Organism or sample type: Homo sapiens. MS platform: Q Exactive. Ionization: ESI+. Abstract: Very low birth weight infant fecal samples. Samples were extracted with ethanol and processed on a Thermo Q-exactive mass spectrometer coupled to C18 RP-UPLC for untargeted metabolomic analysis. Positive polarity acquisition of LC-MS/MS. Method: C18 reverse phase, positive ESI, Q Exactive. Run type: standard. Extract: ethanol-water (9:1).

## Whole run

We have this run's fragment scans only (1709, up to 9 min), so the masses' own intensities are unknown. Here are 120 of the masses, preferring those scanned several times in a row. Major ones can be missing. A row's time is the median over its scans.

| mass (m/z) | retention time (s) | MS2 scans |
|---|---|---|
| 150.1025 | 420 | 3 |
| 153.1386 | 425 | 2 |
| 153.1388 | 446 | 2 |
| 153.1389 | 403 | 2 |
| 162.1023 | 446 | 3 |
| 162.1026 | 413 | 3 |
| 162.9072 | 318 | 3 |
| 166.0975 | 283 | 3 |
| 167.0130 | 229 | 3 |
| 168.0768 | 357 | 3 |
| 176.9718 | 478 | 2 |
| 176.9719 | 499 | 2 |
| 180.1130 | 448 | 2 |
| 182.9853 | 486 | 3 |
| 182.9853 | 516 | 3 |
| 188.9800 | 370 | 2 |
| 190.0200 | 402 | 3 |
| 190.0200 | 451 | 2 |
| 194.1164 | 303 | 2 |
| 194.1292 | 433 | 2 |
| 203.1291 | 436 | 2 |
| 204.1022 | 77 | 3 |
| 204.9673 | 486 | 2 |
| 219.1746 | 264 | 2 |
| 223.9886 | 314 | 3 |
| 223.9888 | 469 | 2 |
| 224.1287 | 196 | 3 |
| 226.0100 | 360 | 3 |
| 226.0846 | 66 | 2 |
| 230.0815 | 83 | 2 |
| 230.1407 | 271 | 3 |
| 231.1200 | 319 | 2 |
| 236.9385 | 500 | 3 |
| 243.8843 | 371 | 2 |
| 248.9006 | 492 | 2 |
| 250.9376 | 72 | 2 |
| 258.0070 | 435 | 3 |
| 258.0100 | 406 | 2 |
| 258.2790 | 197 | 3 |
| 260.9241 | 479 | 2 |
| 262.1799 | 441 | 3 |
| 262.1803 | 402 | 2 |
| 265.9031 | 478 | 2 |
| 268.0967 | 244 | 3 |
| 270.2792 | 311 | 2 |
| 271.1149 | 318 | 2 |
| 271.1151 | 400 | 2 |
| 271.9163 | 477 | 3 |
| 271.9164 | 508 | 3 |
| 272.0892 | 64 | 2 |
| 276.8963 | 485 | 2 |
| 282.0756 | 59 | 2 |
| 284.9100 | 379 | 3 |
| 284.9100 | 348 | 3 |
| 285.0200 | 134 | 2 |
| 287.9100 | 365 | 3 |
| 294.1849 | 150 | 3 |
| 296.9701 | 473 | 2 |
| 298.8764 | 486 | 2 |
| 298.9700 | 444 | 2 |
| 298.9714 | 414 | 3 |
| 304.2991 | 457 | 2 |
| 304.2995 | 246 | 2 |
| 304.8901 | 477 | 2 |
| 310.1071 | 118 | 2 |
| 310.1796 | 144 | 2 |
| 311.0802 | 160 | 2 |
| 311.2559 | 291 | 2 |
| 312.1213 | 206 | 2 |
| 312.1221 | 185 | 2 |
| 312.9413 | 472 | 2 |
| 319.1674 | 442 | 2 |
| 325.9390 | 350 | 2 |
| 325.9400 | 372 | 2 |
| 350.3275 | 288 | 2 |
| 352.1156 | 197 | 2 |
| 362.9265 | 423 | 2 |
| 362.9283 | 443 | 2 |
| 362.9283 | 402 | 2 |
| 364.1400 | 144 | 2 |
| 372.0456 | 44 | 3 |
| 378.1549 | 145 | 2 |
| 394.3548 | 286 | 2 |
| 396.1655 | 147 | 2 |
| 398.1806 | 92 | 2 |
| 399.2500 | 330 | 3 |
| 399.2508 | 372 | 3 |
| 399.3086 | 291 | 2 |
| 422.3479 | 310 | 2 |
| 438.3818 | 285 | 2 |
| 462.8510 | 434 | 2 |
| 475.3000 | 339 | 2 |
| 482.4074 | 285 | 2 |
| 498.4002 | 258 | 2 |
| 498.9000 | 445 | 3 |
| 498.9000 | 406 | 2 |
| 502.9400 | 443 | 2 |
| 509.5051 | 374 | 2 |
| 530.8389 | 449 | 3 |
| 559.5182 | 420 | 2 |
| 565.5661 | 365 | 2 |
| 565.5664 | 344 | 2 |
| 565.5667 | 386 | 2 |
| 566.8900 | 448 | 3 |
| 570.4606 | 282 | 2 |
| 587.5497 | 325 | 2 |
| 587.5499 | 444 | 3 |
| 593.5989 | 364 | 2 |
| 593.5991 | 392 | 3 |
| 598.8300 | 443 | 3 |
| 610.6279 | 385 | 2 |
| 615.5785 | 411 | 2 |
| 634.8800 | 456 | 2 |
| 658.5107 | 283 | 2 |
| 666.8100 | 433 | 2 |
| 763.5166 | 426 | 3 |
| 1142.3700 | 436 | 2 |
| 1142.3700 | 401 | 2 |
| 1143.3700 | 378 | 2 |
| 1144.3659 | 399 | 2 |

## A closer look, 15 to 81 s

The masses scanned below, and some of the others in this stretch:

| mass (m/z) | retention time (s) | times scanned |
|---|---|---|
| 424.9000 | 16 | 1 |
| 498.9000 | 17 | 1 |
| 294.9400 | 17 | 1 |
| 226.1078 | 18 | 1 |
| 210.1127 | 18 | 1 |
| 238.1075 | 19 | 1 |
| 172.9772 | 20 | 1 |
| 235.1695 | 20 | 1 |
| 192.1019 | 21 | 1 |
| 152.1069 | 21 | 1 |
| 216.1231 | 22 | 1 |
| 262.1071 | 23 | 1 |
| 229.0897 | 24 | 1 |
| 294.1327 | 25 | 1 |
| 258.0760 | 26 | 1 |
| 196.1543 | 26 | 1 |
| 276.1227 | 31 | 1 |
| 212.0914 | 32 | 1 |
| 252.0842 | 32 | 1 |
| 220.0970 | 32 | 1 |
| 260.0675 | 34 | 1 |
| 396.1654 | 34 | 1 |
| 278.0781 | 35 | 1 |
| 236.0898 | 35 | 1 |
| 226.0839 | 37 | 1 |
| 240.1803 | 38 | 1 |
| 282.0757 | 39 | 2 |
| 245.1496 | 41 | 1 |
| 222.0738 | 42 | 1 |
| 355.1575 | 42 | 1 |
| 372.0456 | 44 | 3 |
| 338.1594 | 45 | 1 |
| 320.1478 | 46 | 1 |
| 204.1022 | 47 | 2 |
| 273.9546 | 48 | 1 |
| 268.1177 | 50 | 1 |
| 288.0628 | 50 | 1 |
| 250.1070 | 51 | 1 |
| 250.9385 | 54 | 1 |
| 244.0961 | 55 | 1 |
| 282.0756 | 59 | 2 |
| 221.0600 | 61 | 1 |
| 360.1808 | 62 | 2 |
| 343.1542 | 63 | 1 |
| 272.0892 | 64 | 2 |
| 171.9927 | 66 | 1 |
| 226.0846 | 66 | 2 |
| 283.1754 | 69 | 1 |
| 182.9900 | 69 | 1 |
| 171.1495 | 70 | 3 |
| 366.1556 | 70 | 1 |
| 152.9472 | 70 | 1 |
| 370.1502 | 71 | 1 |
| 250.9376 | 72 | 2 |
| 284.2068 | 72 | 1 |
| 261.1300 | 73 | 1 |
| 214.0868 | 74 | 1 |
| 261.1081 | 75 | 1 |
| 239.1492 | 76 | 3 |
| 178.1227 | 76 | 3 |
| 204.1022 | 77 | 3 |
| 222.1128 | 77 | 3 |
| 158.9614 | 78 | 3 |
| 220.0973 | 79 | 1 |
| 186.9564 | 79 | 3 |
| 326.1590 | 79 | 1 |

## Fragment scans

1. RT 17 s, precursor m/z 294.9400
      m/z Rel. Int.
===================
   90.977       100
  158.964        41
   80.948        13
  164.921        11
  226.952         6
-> Likely salt cluster ion. Estimated probability 0.80.

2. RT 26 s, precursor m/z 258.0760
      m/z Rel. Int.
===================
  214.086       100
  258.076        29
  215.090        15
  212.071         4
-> Ion formula probably C14H12NO4+. Estimated probability 0.80.
Annotated peaks: 212.071: C13H10NO2+ (CH2O2 lost) | 214.086: C13H12NO2+ (CO2 lost) | 258.076: precursor

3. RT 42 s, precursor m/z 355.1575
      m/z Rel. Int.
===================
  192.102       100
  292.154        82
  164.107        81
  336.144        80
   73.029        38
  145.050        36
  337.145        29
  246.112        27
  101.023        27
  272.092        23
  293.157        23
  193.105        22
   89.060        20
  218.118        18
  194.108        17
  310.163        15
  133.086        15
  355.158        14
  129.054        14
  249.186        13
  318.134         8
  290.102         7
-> Low-mass fragments fit 164.107 C10H14NO+, 101.023 C4H5O3+, 89.060 C4H9O2+, 73.029 C3H5O2+. Commonly read as 89.060 (polyethylene glycol unit), though other structures fit.

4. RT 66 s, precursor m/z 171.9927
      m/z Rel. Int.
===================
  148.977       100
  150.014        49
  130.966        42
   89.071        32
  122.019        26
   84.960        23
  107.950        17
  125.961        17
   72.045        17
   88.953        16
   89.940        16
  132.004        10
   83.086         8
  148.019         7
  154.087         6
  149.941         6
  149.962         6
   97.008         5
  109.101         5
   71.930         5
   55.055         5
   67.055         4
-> Likely inorganic or metal-containing ion. Estimated probability 0.80.

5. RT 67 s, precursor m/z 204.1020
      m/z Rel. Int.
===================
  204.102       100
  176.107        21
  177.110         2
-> Ion formula probably C12H14NO2+. Estimated probability 0.87.
Annotated peaks: 176.107: C11H14NO+ (CO lost) | 204.102: precursor

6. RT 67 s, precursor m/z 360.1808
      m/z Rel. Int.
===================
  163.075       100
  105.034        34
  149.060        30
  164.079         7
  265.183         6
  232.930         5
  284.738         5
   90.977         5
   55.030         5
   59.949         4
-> [M+NH4]+ of C20H22O5; best candidate, uncertain: Di(propylene glycol) dibenzoate, CC(COCC(C)OC(=O)c1ccccc1)OC(=O)c1ccccc1. Estimated probability 0.60. Class: Benzene and substituted derivatives.
Annotated peaks: 105.034: C7H5O+ | 149.060: C9H9O2+ | 163.075: C10H11O2+ (C10H15NO3 lost)
Possible structures for C20H22O5 [M+NH4]+ (probability): Di(propylene glycol) dibenzoate, CC(COCC(C)OC(=O)c1ccccc1)OC(=O)c1ccccc1 (60%) | 2-(2-benzoyloxypropoxy)propyl benzoate, CC(COC(=O)c1ccccc1)OCC(C)OC(=O)c1ccccc1 (14%) | 2-(1-benzoyloxypropan-2-yloxy)propyl benzoate, CC(COC(=O)c1ccccc1)OC(C)COC(=O)c1ccccc1 (6%) | 3-(3-benzoyloxypropoxy)propyl benzoate, O=C(OCCCOCCCOC(=O)c1ccccc1)c1ccccc1 (4%) | other (16%)

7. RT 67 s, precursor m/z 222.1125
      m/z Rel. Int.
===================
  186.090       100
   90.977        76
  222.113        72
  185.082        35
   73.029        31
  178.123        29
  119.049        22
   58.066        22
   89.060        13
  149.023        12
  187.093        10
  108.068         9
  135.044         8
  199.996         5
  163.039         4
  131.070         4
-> Ion formula probably C12H16NO3+.

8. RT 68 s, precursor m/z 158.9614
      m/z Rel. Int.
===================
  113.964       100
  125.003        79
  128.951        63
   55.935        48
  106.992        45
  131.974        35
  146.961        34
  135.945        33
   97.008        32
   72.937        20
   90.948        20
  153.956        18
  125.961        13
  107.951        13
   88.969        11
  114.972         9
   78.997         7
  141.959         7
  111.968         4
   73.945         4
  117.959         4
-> Likely salt cluster ion. Estimated probability 0.80.

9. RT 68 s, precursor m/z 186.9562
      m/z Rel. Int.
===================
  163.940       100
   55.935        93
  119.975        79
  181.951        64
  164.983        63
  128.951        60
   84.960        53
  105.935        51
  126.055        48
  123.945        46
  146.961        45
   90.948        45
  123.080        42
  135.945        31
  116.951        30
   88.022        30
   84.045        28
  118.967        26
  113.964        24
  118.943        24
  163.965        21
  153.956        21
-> Likely inorganic or metal-containing ion. Estimated probability 0.80.

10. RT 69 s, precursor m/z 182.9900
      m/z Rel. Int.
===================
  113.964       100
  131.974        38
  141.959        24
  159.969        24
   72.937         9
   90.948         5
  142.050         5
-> Likely inorganic or metal-containing ion. Estimated probability 0.80.

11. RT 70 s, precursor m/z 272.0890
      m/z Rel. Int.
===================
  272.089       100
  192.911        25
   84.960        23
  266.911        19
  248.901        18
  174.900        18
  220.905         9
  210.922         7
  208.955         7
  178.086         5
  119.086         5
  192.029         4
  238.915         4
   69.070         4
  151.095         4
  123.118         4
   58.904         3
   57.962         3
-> Likely inorganic or metal-containing ion. Estimated probability 0.80.

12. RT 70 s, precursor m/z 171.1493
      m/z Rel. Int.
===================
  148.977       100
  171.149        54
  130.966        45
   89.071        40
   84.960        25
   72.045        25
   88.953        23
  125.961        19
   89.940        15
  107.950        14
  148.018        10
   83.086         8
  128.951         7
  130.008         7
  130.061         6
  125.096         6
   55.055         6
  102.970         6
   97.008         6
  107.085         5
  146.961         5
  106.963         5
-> Ion formula probably C9H19N2O+. Some main peaks are unassigned, so the spectrum may be mixed.

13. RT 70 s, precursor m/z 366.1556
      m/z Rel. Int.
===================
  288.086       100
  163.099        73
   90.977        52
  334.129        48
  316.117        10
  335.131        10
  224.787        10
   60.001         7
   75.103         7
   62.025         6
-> Ion formula probably C18H24NO7+. Another ion of the same compound would help confirm this. Estimated probability 0.57.
Annotated peaks: 163.099: C10H13NO+• | 288.086: C15H14NO5+ | 316.117: C17H18NO5+ | 334.129: C17H20NO6+ (CH4O lost)

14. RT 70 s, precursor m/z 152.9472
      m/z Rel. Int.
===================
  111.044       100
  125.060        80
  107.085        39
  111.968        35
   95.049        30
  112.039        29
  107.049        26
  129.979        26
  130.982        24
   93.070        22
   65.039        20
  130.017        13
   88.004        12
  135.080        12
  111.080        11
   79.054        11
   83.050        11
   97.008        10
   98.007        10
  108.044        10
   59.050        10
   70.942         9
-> Not annotated.

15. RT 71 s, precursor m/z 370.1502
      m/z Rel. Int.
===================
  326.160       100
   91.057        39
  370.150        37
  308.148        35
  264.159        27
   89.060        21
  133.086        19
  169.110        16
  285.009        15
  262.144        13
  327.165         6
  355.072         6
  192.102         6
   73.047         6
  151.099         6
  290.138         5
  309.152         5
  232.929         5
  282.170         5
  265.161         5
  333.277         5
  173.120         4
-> Mass differences fit CO2 to 326.160. Low-mass fragments fit 89.060 C4H9O2+. Commonly read as 89.060 (polyethylene glycol unit), though other structures fit.

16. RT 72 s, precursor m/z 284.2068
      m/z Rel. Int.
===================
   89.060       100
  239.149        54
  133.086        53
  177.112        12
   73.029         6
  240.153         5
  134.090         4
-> [M+NH4]+ of C12H26O6; best candidate, uncertain: 3,6,9,12,15-Pentaoxaheptadecan-1-ol, CCOCCOCCOCCOCCOCCO. Estimated probability 0.54. Class: Organooxygen compounds.
Annotated peaks: 73.029: C3H5O2+ | 89.060: C4H9O2+ | 133.086: C6H13O3+ | 239.149: C10H23O6+ (C2H7N lost)
Possible structures for C12H26O6 [M+NH4]+ (probability): 3,6,9,12,15-Pentaoxaheptadecan-1-ol, CCOCCOCCOCCOCCOCCO (54%) | other (46%)

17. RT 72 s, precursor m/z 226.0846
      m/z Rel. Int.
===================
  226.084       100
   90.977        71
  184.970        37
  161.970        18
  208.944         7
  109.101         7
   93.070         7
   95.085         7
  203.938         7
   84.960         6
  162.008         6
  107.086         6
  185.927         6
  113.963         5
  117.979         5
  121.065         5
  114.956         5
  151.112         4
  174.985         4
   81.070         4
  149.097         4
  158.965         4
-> Ion formula probably C12H13NNaO2+. Another ion of the same compound would help confirm this. Some main peaks are unassigned, so the spectrum may be mixed.

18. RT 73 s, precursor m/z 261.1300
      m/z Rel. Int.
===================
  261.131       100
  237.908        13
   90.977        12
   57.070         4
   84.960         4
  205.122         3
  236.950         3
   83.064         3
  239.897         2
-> Ion formula probably C10H22NaO6+. Another ion of the same compound would help confirm this.

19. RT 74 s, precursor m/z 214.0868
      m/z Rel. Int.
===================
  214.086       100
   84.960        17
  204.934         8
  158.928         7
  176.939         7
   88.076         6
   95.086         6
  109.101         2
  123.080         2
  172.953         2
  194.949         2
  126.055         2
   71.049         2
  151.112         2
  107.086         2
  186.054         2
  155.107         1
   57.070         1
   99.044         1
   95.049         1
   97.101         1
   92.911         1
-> Low-mass fragments fit 151.112 C10H15O+, 95.049 C6H7O+, 88.076 C4H10NO+, 57.070 C4H9+.

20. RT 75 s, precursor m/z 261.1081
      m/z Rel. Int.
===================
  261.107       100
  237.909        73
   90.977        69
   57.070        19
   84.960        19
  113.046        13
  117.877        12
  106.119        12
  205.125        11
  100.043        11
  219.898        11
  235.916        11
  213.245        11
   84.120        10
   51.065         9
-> Likely inorganic or metal-containing ion. Estimated probability 0.80.

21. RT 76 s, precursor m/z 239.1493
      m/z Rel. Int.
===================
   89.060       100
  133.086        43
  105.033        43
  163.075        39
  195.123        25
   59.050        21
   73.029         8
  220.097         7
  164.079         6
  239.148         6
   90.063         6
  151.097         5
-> [M+H]+ of C10H22O6; probably pentaethylene glycol, OCCOCCOCCOCCOCCO or a near isomer. Estimated probability 0.73. Class: Organooxygen compounds.
Annotated peaks: 59.050: C3H7O+ (C7H16O5 lost) | 73.029: C3H5O2+ | 89.060: C4H9O2+ (C6H14O4 lost) | 105.033: C7H5O+ | 133.086: C6H13O3+ (C4H10O3 lost) | 151.097: C6H15O4+ (C4H8O2 lost) | 195.123: C8H19O5+ (C2H4O lost) | 239.148: precursor
Possible structures for C10H22O6 [M+H]+ (probability): pentaethylene glycol, OCCOCCOCCOCCOCCO (45%) | other (55%)

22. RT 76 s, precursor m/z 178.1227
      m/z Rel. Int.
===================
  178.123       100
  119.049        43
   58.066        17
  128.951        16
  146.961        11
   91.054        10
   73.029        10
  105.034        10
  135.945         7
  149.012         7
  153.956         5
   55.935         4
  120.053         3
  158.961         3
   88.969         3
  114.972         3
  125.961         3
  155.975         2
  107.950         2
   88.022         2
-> C11H16NO+; most likely C11H16NO as [M]+. No structure assigned. Estimated probability 0.83.
Annotated peaks: 58.066: C3H8N+ (C8H8O lost) | 91.054: C7H7+ (C4H9NO lost) | 105.034: C7H5O+ (C4H11N lost) | 119.049: C8H7O+ (C3H9N lost) | 178.123: precursor
Possible structures for C11H16NO [M]+ (probability): trimethyl(phenacyl)azanium, C[N+](C)(C)CC(=O)c1ccccc1 (52%) | other (48%)

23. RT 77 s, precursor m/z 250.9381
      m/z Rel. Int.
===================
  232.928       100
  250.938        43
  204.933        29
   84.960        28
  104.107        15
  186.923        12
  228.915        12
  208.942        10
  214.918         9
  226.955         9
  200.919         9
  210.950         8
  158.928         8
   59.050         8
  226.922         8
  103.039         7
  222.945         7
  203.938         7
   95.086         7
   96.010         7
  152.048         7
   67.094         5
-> Likely inorganic or metal-containing ion. Estimated probability 0.80.

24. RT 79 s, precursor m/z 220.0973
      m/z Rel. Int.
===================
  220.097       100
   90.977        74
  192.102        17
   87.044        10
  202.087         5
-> Ion formula probably C12H14NO3+. This scan alone may not settle the call.

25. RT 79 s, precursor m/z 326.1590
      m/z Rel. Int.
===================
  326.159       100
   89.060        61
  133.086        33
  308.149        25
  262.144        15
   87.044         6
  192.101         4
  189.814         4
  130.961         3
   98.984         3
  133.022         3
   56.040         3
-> C16H24NO6+; most likely C16H23NO6 as [M+H]+. No structure assigned. Estimated probability 0.84.
Annotated peaks: 87.044: C4H7O2+ | 89.060: C4H9O2+ | 133.086: C6H13O3+ (C10H11NO3 lost) | 262.144: C15H20NO3+ (CH2O2 + H2O lost) | 308.149: C16H22NO5+ (H2O lost) | 326.159: precursor

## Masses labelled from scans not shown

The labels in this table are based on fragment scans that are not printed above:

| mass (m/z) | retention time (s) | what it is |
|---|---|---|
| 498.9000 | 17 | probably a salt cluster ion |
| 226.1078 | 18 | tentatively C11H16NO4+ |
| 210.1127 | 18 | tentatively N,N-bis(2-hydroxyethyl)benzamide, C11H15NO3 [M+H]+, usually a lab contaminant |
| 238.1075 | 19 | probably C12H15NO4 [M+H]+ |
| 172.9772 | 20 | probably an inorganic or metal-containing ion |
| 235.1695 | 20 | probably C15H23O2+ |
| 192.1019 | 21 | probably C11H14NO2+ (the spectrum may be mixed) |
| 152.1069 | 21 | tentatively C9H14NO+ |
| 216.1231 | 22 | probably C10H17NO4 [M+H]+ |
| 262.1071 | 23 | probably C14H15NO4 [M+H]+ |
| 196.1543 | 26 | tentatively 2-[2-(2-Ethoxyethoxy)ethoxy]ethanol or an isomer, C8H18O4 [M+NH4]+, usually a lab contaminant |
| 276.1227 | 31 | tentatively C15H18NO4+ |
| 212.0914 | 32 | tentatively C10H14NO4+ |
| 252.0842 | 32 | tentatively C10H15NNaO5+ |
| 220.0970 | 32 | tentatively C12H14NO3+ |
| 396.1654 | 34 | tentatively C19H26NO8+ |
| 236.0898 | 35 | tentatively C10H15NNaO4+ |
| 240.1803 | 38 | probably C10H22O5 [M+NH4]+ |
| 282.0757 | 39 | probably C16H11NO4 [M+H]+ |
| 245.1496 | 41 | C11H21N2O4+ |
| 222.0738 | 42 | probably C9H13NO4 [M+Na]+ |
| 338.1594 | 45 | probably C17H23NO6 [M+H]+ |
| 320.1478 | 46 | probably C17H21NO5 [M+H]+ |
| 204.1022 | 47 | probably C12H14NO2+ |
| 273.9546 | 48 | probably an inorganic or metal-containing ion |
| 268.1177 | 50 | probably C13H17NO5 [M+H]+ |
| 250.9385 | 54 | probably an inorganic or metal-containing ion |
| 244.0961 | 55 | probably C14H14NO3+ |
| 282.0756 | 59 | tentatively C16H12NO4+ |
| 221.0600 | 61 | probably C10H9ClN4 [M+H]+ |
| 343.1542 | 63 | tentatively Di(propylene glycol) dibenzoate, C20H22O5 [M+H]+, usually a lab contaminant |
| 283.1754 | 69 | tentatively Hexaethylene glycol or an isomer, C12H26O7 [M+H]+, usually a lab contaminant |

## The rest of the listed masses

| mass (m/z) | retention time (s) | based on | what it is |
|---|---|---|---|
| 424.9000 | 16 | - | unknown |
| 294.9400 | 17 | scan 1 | probably a salt cluster ion |
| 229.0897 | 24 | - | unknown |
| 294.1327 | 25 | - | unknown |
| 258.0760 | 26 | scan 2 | tentatively C14H12NO4+ |
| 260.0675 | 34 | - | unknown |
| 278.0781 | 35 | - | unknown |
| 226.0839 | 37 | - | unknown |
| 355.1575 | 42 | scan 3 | unknown |
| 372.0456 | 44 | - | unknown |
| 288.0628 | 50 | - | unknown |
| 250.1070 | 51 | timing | probably [M+H-H2O]+ of the molecule that gives 268.1177 (C13H17NO5) |
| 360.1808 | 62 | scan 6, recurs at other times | tentatively Di(propylene glycol) dibenzoate, C20H22O5 [M+NH4]+, usually a lab contaminant (perhaps background, or a peak's tail) |
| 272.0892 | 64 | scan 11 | probably an inorganic or metal-containing ion |
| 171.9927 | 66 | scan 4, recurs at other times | probably an inorganic or metal-containing ion (perhaps background, or a peak's tail) |
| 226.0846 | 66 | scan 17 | tentatively C12H13NNaO2+ (the spectrum may be mixed) |
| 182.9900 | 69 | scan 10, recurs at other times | probably an inorganic or metal-containing ion (perhaps background, or a peak's tail) |
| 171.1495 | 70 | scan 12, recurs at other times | tentatively C9H19N2O+ (the spectrum may be mixed) (perhaps background, or a peak's tail) |
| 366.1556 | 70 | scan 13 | tentatively C18H24NO7+ |
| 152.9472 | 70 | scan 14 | unknown |
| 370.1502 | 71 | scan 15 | unknown |
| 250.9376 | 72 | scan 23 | probably an inorganic or metal-containing ion |
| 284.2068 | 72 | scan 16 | tentatively 3,6,9,12,15-Pentaoxaheptadecan-1-ol, C12H26O6 [M+NH4]+, usually a lab contaminant |
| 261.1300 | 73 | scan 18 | tentatively C10H22NaO6+ |
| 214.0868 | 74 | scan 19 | unknown |
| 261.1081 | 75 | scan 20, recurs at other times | probably an inorganic or metal-containing ion (perhaps background, or a peak's tail) |
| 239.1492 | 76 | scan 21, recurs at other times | likely pentaethylene glycol or an isomer, C10H22O6 [M+H]+, usually a lab contaminant (perhaps background, or a peak's tail) |
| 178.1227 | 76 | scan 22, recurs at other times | probably C11H16NO [M]+ (perhaps background, or a peak's tail) |
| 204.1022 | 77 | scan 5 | tentatively C12H14NO2+ |
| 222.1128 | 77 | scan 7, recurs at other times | tentatively C12H16NO3+ (perhaps background, or a peak's tail) |
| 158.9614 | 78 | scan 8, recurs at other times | probably a salt cluster ion (perhaps background, or a peak's tail) |
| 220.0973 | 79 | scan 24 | tentatively C12H14NO3+ |
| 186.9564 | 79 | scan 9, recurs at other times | probably an inorganic or metal-containing ion (perhaps background, or a peak's tail) |
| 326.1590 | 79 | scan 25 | probably C16H23NO6 [M+H]+ |

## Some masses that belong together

- At 50 s, 2 masses probably come from one molecule, C13H17NO5: 268.1177 [M+H]+ and 250.1070 [M+H-H2O]+.